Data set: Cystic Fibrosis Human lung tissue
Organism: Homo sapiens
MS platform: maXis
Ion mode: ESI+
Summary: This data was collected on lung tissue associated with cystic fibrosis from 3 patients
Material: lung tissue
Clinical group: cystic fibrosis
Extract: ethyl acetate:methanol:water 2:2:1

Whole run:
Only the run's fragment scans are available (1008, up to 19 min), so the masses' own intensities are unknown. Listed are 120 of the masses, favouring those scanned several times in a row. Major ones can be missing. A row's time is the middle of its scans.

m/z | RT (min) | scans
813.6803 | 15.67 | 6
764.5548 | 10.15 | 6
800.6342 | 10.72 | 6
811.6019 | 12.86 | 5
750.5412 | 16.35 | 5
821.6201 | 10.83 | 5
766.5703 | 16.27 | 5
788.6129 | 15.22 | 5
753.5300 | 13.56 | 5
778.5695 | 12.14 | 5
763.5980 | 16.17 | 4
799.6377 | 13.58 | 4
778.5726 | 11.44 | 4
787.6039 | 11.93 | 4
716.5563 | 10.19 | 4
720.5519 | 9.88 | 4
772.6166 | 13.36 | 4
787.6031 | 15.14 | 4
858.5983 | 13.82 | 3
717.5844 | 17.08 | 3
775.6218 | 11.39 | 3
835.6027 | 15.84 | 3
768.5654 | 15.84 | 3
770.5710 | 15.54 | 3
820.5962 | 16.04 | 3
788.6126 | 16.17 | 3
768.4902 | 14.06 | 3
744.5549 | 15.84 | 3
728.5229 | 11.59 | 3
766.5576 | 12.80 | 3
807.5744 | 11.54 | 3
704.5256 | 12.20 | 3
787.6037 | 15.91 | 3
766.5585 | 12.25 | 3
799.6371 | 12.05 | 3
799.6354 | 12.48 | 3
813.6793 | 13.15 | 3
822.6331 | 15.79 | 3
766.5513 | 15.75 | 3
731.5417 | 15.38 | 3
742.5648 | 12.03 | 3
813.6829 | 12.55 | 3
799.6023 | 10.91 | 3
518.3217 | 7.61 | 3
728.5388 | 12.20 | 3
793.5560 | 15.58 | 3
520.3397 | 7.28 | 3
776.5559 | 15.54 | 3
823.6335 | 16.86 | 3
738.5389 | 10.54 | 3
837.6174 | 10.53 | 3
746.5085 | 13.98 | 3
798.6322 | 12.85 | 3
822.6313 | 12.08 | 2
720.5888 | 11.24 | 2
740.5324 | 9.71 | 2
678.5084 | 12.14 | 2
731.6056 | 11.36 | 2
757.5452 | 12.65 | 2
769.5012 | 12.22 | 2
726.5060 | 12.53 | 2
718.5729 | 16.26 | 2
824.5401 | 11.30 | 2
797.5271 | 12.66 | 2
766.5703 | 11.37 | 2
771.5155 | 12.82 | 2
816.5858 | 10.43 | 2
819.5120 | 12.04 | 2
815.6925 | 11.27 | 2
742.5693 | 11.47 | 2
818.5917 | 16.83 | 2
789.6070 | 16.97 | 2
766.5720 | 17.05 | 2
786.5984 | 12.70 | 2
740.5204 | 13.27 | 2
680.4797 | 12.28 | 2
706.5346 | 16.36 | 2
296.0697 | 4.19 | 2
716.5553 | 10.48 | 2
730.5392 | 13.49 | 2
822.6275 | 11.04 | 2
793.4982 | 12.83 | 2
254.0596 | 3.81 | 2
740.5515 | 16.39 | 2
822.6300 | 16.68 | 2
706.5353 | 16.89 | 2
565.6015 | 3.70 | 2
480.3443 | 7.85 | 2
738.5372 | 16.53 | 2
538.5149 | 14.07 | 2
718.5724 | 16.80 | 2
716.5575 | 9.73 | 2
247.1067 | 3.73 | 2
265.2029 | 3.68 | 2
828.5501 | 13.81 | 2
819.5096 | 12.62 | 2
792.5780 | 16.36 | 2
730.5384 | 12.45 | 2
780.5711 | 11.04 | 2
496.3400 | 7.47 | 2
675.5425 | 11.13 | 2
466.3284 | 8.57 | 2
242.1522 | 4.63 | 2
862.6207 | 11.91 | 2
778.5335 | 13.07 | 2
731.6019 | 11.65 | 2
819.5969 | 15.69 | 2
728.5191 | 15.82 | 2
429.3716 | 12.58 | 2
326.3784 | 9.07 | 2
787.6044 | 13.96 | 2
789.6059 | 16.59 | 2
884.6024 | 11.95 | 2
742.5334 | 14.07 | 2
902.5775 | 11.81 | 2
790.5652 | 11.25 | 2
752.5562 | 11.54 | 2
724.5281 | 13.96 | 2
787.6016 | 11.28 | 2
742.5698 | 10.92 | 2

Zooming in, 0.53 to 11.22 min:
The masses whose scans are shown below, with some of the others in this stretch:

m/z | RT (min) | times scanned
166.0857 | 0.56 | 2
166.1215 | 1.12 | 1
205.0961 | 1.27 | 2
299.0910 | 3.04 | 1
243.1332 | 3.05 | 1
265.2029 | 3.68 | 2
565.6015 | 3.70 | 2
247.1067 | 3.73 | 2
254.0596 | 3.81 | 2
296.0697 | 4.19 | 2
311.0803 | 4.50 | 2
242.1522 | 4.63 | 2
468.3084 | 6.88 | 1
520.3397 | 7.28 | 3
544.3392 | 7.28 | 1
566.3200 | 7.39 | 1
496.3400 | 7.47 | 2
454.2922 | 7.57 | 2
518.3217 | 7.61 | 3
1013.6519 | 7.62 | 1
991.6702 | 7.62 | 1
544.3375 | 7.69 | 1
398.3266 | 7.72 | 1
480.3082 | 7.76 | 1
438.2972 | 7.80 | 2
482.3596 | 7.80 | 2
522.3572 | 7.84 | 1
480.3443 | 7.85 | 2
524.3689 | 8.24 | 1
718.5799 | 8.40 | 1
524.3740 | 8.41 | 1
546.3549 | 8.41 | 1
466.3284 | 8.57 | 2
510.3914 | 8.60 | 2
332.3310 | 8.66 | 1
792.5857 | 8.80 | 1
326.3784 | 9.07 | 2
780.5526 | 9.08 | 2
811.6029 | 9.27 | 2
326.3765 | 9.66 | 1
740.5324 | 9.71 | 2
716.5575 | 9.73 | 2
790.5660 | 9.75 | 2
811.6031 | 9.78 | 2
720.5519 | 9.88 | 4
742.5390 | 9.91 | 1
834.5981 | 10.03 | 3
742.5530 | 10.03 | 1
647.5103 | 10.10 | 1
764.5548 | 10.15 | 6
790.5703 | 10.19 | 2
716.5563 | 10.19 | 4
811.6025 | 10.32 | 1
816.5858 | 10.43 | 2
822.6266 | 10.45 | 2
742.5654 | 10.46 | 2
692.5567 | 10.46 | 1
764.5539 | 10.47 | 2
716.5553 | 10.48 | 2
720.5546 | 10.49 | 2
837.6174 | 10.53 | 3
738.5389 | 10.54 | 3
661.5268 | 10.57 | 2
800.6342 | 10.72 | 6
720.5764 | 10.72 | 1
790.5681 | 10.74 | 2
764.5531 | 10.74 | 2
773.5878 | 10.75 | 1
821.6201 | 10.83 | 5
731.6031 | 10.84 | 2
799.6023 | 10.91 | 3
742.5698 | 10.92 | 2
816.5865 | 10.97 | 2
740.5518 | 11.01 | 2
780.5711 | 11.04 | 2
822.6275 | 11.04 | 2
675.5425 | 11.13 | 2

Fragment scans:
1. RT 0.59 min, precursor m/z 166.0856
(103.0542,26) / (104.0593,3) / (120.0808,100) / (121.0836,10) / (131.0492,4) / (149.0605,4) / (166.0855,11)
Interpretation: Phenylalanine, NC(Cc1ccccc1)C(=O)O; C9H11NO2, [M+H]+. No standard was run. Estimated probability 0.94.
Possible structures for C9H11NO2 [M+H]+ (probability):
Phenylalanine, NC(Cc1ccccc1)C(=O)O (0.94)
other (0.06)
Annotated peaks:
m/z 166.0855 precursor
m/z 149.0605 C9H9O2+
m/z 120.0808 C8H10N+ phenylalanine immonium
m/z 103.0542 C8H7+

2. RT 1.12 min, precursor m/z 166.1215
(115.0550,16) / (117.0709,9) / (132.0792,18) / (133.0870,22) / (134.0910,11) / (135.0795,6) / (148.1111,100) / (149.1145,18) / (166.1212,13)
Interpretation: Ion formula C10H16NO+; adduct and structure open. Estimated probability 1.00. Class: Benzene and substituted derivatives.
Annotated peaks:
m/z 166.1212 precursor
m/z 148.1111 C10H14N+
m/z 135.0795 C9H11O+
m/z 132.0792 C9H10N+
m/z 117.0709 C9H9+

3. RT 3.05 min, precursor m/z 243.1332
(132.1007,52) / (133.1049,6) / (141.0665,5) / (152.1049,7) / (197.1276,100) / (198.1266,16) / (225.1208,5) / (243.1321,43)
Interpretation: Ion formula C11H19N2O4+; adduct and structure open. Estimated probability 1.00.
Possible structures for C11H18N2O4 [M+H]+ (probability):
Pyroglutamylleucine, CC(C)CC(NC(=O)C1CCC(=O)N1)C(=O)O (0.26)
other (0.74)
Annotated peaks:
m/z 243.1321 precursor
m/z 197.1276 C10H17N2O2+
m/z 141.0665 C6H9N2O2+
m/z 132.1007 C6H14NO2+

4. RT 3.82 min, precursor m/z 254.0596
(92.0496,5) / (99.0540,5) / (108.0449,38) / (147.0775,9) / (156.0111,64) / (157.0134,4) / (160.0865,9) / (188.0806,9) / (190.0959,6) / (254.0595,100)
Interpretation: Ion C10H12N3O3S+, likely [M+H]+ of C10H11N3O3S; structure open. Estimated probability 0.98. Class: Benzene and substituted derivatives.
Annotated peaks:
m/z 254.0595 precursor
m/z 190.0959 C10H12N3O+
m/z 188.0806 C10H10N3O+
m/z 160.0865 C9H10N3+
m/z 156.0111 C6H6NO2S+
m/z 108.0449 C6H6NO+
m/z 99.0540 C4H7N2O+
m/z 92.0496 C6H6N+

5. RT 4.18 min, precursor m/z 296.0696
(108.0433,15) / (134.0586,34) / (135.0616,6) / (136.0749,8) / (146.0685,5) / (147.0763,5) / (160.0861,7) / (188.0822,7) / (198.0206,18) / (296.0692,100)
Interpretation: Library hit: Acetyl-sulfamethoxazole; C12H13N3O4S; [M+H]+; CC(=O)Nc1ccc(S(=O)(=O)Nc2cc(C)on2)cc1.
Annotated peaks:
m/z 296.0692 precursor
m/z 198.0206 C8H8NO3S+
m/z 188.0822 C10H10N3O+
m/z 160.0861 C9H10N3+
m/z 136.0749 C8H10NO+
m/z 134.0586 C8H8NO+
m/z 108.0433 C6H6NO+

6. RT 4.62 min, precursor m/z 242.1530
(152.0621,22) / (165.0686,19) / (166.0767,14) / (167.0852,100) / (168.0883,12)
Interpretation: Ion formula C16H20NO+; adduct and structure open. Estimated probability 1.00.
Annotated peaks:
m/z 167.0852 C13H11+
m/z 165.0686 C13H9+

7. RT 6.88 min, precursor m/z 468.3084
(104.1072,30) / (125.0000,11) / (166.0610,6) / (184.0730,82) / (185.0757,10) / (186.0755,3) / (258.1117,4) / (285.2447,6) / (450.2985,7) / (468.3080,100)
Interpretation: [M+H]+ of LPC 14:0, C22H46NO7P (rule-based lipid annotation).
Annotated peaks:
m/z 468.3080 precursor
m/z 450.2985 C22H45NO6P+
m/z 166.0610 C5H13NO3P+
m/z 104.1072 C5H14NO+

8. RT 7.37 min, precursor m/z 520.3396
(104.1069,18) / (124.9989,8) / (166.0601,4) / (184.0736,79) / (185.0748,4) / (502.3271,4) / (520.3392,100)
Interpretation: LPC 18:2, C26H50NO7P, [M+H]+; lysophosphatidylcholine by its class-specific fragments.
Annotated peaks:
m/z 520.3392 precursor
m/z 502.3271 C26H49NO6P+
m/z 104.1069 C5H14NO+

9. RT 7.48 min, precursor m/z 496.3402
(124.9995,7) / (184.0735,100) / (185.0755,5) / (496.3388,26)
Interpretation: Ion formula C24H51NO7P+; adduct and structure open. Estimated probability 0.99. Class: Glycerophospholipids.

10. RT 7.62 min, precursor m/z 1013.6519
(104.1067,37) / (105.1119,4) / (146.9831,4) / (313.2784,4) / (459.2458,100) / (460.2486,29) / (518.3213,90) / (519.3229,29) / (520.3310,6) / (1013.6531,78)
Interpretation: Ion formula C48H100N2NaO14P2+; adduct and structure open. Estimated probability 0.99.
Annotated peaks:
m/z 1013.6531 precursor
m/z 104.1067 C5H14NO+

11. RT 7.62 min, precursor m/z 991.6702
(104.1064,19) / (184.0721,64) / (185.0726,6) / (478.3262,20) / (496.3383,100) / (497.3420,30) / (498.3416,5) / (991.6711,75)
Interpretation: Ion formula C48H101N2O14P2+; adduct and structure open. Estimated probability 0.98.
Annotated peaks:
m/z 991.6711 precursor
m/z 104.1064 C5H14NO+

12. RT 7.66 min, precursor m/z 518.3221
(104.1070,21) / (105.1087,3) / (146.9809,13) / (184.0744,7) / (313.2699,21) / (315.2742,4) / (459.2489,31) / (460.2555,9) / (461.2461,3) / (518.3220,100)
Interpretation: Lipid LPC 16:0 (C24H50NO7P, [M+Na]+); chains and positions are not fixed. Estimated probability 0.96.
Annotated peaks:
m/z 518.3220 precursor
m/z 459.2489 C21H41NaO7P+
m/z 104.1070 C5H14NO+

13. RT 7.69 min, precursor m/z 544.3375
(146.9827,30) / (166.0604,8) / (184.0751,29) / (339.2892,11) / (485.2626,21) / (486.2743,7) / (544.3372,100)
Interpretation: Ion formula C26H52NNaO7P+; adduct and structure open. Estimated probability 1.00.
Annotated peaks:
m/z 544.3372 precursor
m/z 485.2626 C23H43NaO7P+
m/z 339.2892 C21H39O3+

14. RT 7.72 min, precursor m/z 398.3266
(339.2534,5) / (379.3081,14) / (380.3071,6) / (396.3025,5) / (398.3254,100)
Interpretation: Best ion formula, uncertain: C23H44NO4+. Estimated probability 0.64.
Annotated peaks:
m/z 398.3254 precursor
m/z 339.2534 C20H35O4+

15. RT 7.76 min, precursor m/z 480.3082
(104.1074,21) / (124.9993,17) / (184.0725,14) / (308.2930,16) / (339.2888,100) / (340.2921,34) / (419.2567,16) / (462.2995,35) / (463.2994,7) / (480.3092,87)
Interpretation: Ion formula C23H47NO7P+; adduct and structure open. Estimated probability 1.00.
Annotated peaks:
m/z 480.3092 precursor
m/z 462.2995 C23H45NO6P+
m/z 419.2567 C21H40O6P+
m/z 339.2888 C21H39O3+
m/z 308.2930 C20H38NO+
m/z 104.1074 C5H14NO+

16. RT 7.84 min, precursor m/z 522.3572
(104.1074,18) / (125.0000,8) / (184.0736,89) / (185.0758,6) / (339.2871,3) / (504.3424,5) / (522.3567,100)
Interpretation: lysophosphatidylcholine; LPC 18:1; C26H52NO7P; [M+H]+.
Annotated peaks:
m/z 522.3567 precursor
m/z 504.3424 C26H51NO6P+
m/z 104.1074 C5H14NO+

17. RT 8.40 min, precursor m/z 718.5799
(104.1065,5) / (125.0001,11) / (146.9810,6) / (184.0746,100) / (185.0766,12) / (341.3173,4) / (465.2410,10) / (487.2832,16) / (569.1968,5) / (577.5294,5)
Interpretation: Probably PC O-32:1, C40H80NO7P, as [M+H]+. Estimated probability 0.86.
Annotated peaks:
m/z 577.5294 C34H74O4P+
m/z 341.3173 C25H41+
m/z 104.1065 C5H14NO+

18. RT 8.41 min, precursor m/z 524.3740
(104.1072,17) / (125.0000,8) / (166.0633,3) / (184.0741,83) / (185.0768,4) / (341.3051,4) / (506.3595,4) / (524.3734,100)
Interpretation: Ion formula C26H55NO7P+; adduct and structure open. Estimated probability 1.00.
Annotated peaks:
m/z 524.3734 precursor
m/z 506.3595 C26H53NO6P+
m/z 341.3051 C21H41O3+
m/z 104.1072 C5H14NO+

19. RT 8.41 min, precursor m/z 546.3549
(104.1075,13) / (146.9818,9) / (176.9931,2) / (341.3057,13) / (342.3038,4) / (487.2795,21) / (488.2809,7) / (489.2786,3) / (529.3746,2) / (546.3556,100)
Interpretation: C26H54NO7P, [M+Na]+: LPC 18:0 or an isomer (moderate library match). The spectrum gives chain length, not branching or attachment site.
Annotated peaks:
m/z 546.3556 precursor
m/z 487.2795 C23H45NaO7P+
m/z 341.3057 C21H41O3+
m/z 104.1075 C5H14NO+

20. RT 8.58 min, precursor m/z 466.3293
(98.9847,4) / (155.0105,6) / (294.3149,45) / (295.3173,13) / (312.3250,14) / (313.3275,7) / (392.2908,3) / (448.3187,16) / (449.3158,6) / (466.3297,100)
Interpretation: Ion C23H49NO6P+, likely [M+H]+ of C23H48NO6P; structure open. Estimated probability 0.96. Class: Glycerophospholipids.
Possible structures for C23H48NO6P [M+H]+ (probability):
CCCCCCCCC=CCCCCCCCCNCCOP(=O)(O)OCC(O)CO (in silico) (0.09)
other (0.91)
Annotated peaks:
m/z 466.3297 precursor
m/z 448.3187 C23H47NO5P+
m/z 392.2908 C20H43NO4P+
m/z 312.3250 C20H42NO+
m/z 294.3149 C20H40N+
m/z 155.0105 C3H8O5P+
m/z 98.9847 H4O4P+

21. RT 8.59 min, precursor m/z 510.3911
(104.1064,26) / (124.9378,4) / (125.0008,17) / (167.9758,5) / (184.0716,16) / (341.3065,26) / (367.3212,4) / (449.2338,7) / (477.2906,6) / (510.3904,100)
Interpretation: Ion C26H57NO6P+, likely [M+H]+ of C26H56NO6P; structure open. Estimated probability 0.96.
Annotated peaks:
m/z 510.3904 precursor
m/z 367.3212 C23H43O3+
m/z 104.1064 C5H14NO+

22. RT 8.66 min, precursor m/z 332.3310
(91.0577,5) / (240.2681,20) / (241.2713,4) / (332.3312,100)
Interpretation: [M]+ of C23H42N: Benzyl-dimethyl-tetradecylammonium, CCCCCCCCCCCCCC[N+](C)(C)Cc1ccccc1, or an isomer much like it. Estimated probability 0.97.
Annotated peaks:
m/z 332.3312 precursor
m/z 240.2681 C16H34N+

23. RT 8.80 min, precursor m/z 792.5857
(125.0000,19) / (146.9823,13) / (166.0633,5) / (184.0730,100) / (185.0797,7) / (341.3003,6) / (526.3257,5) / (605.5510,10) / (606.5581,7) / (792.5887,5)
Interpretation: Ion C46H83NO7P+, likely [M+H]+ of C46H82NO7P; structure open. Estimated probability 0.95.
Annotated peaks:
m/z 792.5887 precursor
m/z 605.5510 C39H73O4+
m/z 526.3257 C28H49NO6P+

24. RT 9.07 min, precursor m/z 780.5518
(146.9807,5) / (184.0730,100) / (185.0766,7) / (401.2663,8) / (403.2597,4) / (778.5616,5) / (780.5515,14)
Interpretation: Ion formula C42H80NNaO8P+; adduct and structure open. Another ion of the same compound would help confirm this. Estimated probability 0.97.

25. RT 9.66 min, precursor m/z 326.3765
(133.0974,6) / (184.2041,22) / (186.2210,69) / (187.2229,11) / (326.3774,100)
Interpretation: Ion formula C22H48N+; adduct and structure open. Estimated probability 1.00.
Annotated peaks:
m/z 326.3774 precursor
m/z 186.2210 C12H28N+
m/z 184.2041 C12H26N+

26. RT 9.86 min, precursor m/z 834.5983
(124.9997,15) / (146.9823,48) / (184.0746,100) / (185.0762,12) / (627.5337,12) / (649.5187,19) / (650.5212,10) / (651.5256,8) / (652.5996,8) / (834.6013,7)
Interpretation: Ion C48H85NO8P+, likely [M+H]+ of C48H84NO8P; structure open. Estimated probability 0.92. Class: Glycerophospholipids.
Annotated peaks:
m/z 834.6013 precursor
m/z 652.5996 C44H78NO2+
m/z 650.5212 C39H73NO4P+
m/z 627.5337 C41H71O4+

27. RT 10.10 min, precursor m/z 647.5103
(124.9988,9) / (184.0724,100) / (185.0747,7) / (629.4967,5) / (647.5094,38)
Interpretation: Ion C35H72N2O6P+, likely [M+H]+ of C35H71N2O6P; structure open. Estimated probability 1.00.
Annotated peaks:
m/z 647.5094 precursor
m/z 629.4967 C35H70N2O5P+

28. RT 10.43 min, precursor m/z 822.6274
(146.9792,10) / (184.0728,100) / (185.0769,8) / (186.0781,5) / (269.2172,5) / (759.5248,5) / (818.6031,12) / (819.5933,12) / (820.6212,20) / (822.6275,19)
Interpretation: Ion C48H89NO7P+, likely [M+H]+ of C48H88NO7P; structure open. Estimated probability 0.95.

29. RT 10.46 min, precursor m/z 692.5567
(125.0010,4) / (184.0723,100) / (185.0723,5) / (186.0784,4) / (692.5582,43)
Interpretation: Ion C38H79NO7P+, likely [M+H]+ of C38H78NO7P; structure open. Estimated probability 0.90.

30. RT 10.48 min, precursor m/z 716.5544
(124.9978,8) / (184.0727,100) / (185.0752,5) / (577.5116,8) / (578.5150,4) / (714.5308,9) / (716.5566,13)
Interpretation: Ion C40H79NO7P+, likely [M+H]+ of C40H78NO7P; structure open. Estimated probability 0.85. Class: Glycerophospholipids.
Annotated peaks:
m/z 716.5566 precursor
m/z 578.5150 C36H68NO4+

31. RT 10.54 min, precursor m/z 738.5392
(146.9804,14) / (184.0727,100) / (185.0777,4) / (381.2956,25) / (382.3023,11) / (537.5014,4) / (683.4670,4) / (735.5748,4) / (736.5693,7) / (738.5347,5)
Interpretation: Comes out with scan 30, and together they fit one molecule, C40H78NO7P, as [M+H]+ there and [M+Na]+ here. Without that clue: Ion C42H77NO7P+, likely [M+H]+ of C42H76NO7P; structure open. A better scan would help confirm this. Estimated probability 0.82.
Annotated peaks:
m/z 738.5347 precursor
m/z 537.5014 C38H65O+

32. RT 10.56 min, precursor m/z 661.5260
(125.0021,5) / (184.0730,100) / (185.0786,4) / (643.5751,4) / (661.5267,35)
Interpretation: Ion C36H74N2O6P+, likely [M+H]+ of C36H73N2O6P; structure open. Estimated probability 0.99. Class: Sphingolipids.

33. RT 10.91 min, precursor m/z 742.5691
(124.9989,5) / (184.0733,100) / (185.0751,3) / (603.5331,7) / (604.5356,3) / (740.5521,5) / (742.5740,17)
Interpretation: Ion C42H81NO7P+, likely [M+H]+ of C42H80NO7P; structure open. Estimated probability 0.95.
Annotated peaks:
m/z 742.5740 precursor
m/z 603.5331 C39H71O4+

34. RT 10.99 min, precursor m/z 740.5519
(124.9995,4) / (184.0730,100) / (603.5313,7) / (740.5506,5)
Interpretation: Ranked ion formulas (unconfirmed): C40H80NNaO7P+ 0.36.

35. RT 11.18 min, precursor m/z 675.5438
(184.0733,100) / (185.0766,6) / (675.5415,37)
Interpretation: Level 3: SM 32:1;O2 | C37H75N2O6P | [M+H]+.

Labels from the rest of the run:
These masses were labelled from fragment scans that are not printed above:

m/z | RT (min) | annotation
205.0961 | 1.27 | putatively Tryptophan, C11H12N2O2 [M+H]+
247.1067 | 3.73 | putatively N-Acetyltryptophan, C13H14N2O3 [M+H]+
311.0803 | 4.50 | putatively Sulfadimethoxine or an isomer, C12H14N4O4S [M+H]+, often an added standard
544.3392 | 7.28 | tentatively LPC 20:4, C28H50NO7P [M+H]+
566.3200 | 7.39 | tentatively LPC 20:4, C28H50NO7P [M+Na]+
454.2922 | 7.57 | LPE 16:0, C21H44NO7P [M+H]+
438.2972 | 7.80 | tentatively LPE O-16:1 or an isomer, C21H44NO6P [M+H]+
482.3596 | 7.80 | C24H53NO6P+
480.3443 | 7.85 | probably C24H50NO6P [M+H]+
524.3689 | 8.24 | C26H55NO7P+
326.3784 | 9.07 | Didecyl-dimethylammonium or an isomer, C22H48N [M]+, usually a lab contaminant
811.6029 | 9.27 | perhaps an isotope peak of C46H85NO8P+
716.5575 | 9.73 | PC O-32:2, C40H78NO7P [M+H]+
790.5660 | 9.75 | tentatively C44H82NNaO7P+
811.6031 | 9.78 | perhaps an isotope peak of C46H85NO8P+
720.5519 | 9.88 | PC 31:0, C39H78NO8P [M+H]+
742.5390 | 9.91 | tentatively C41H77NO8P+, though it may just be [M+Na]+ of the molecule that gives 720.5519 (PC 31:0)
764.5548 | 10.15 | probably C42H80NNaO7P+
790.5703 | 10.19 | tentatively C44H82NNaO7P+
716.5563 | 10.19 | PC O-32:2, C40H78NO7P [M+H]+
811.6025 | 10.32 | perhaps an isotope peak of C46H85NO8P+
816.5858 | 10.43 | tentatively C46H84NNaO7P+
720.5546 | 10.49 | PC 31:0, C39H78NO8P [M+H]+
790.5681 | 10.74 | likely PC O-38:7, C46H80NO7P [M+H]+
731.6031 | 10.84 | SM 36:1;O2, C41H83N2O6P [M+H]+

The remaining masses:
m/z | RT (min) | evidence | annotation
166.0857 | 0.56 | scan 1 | Phenylalanine, C9H11NO2 [M+H]+
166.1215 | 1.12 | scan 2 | C10H16NO+
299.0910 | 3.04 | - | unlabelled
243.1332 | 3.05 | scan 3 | C11H19N2O4+
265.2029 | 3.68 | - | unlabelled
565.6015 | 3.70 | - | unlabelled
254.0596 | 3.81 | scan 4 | probably C10H11N3O3S [M+H]+
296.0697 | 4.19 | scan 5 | putatively Acetyl-sulfamethoxazole, C12H13N3O4S [M+H]+
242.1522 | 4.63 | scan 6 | C16H20NO+
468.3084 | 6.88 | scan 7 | LPC 14:0, C22H46NO7P [M+H]+
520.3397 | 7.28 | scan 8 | LPC 18:2, C26H50NO7P [M+H]+
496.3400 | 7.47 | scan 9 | C24H51NO7P+
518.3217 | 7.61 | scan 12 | LPC 16:0, C24H50NO7P [M+Na]+
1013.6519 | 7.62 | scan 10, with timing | probably [2M+Na]+ of the molecule that gives 518.3217 (LPC 16:0)
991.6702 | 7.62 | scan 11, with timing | probably [2M+H]+ of the molecule that gives 518.3217 (LPC 16:0)
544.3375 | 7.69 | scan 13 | C26H52NNaO7P+
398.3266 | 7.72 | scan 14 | tentatively C23H44NO4+
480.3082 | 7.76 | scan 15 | C23H47NO7P+
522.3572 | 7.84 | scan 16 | LPC 18:1, C26H52NO7P [M+H]+
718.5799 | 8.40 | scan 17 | likely PC O-32:1, C40H80NO7P [M+H]+
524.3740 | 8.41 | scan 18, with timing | probably [M+H]+ of the molecule that gives 546.3549 (tentatively LPC 18:0 or an isomer)
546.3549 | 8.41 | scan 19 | tentatively LPC 18:0 or an isomer, C26H54NO7P [M+Na]+
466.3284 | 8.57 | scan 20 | probably C23H48NO6P [M+H]+
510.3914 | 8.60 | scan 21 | probably C26H56NO6P [M+H]+
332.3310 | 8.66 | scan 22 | Benzyl-dimethyl-tetradecylammonium or an isomer, C23H42N [M]+, usually a lab contaminant
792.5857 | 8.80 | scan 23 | probably C46H82NO7P [M+H]+
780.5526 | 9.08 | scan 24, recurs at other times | probably C42H80NNaO8P+ (perhaps background, or a peak's tail)
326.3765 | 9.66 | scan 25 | C22H48N+
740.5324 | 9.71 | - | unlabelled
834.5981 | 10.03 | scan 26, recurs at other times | probably C48H84NO8P [M+H]+ (perhaps background, or a peak's tail)
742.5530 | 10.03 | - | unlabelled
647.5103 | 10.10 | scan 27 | probably C35H71N2O6P [M+H]+
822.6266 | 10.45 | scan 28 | probably C48H88NO7P [M+H]+
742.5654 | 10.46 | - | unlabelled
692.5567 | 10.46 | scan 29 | probably C38H78NO7P [M+H]+
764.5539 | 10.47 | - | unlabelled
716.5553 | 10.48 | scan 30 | probably C40H78NO7P [M+H]+
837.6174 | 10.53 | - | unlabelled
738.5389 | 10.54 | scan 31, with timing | probably C42H76NO7P [M+H]+, though it may just be [M+Na]+ of the molecule that gives 716.5553 (C40H78NO7P)
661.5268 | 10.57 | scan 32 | probably C36H73N2O6P [M+H]+
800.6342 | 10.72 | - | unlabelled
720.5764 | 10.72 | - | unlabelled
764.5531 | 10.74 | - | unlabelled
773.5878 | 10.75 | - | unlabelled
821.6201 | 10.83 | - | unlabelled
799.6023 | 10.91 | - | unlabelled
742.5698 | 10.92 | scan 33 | probably C42H80NO7P [M+H]+
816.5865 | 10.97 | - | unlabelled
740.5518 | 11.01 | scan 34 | unlabelled
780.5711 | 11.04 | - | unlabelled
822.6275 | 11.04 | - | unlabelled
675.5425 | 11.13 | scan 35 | SM 32:1;O2, C37H75N2O6P [M+H]+

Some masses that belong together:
- At 7.61 min, 3 masses probably come from one molecule, LPC 16:0 (C24H50NO7P): 518.3217 [M+Na]+, 991.6702 [2M+H]+ and 1013.6519 [2M+Na]+.
- At 8.41 min, 2 masses probably come from one molecule, tentatively LPC 18:0 or an isomer (C26H54NO7P): 546.3549 [M+Na]+ and 524.3740 [M+H]+.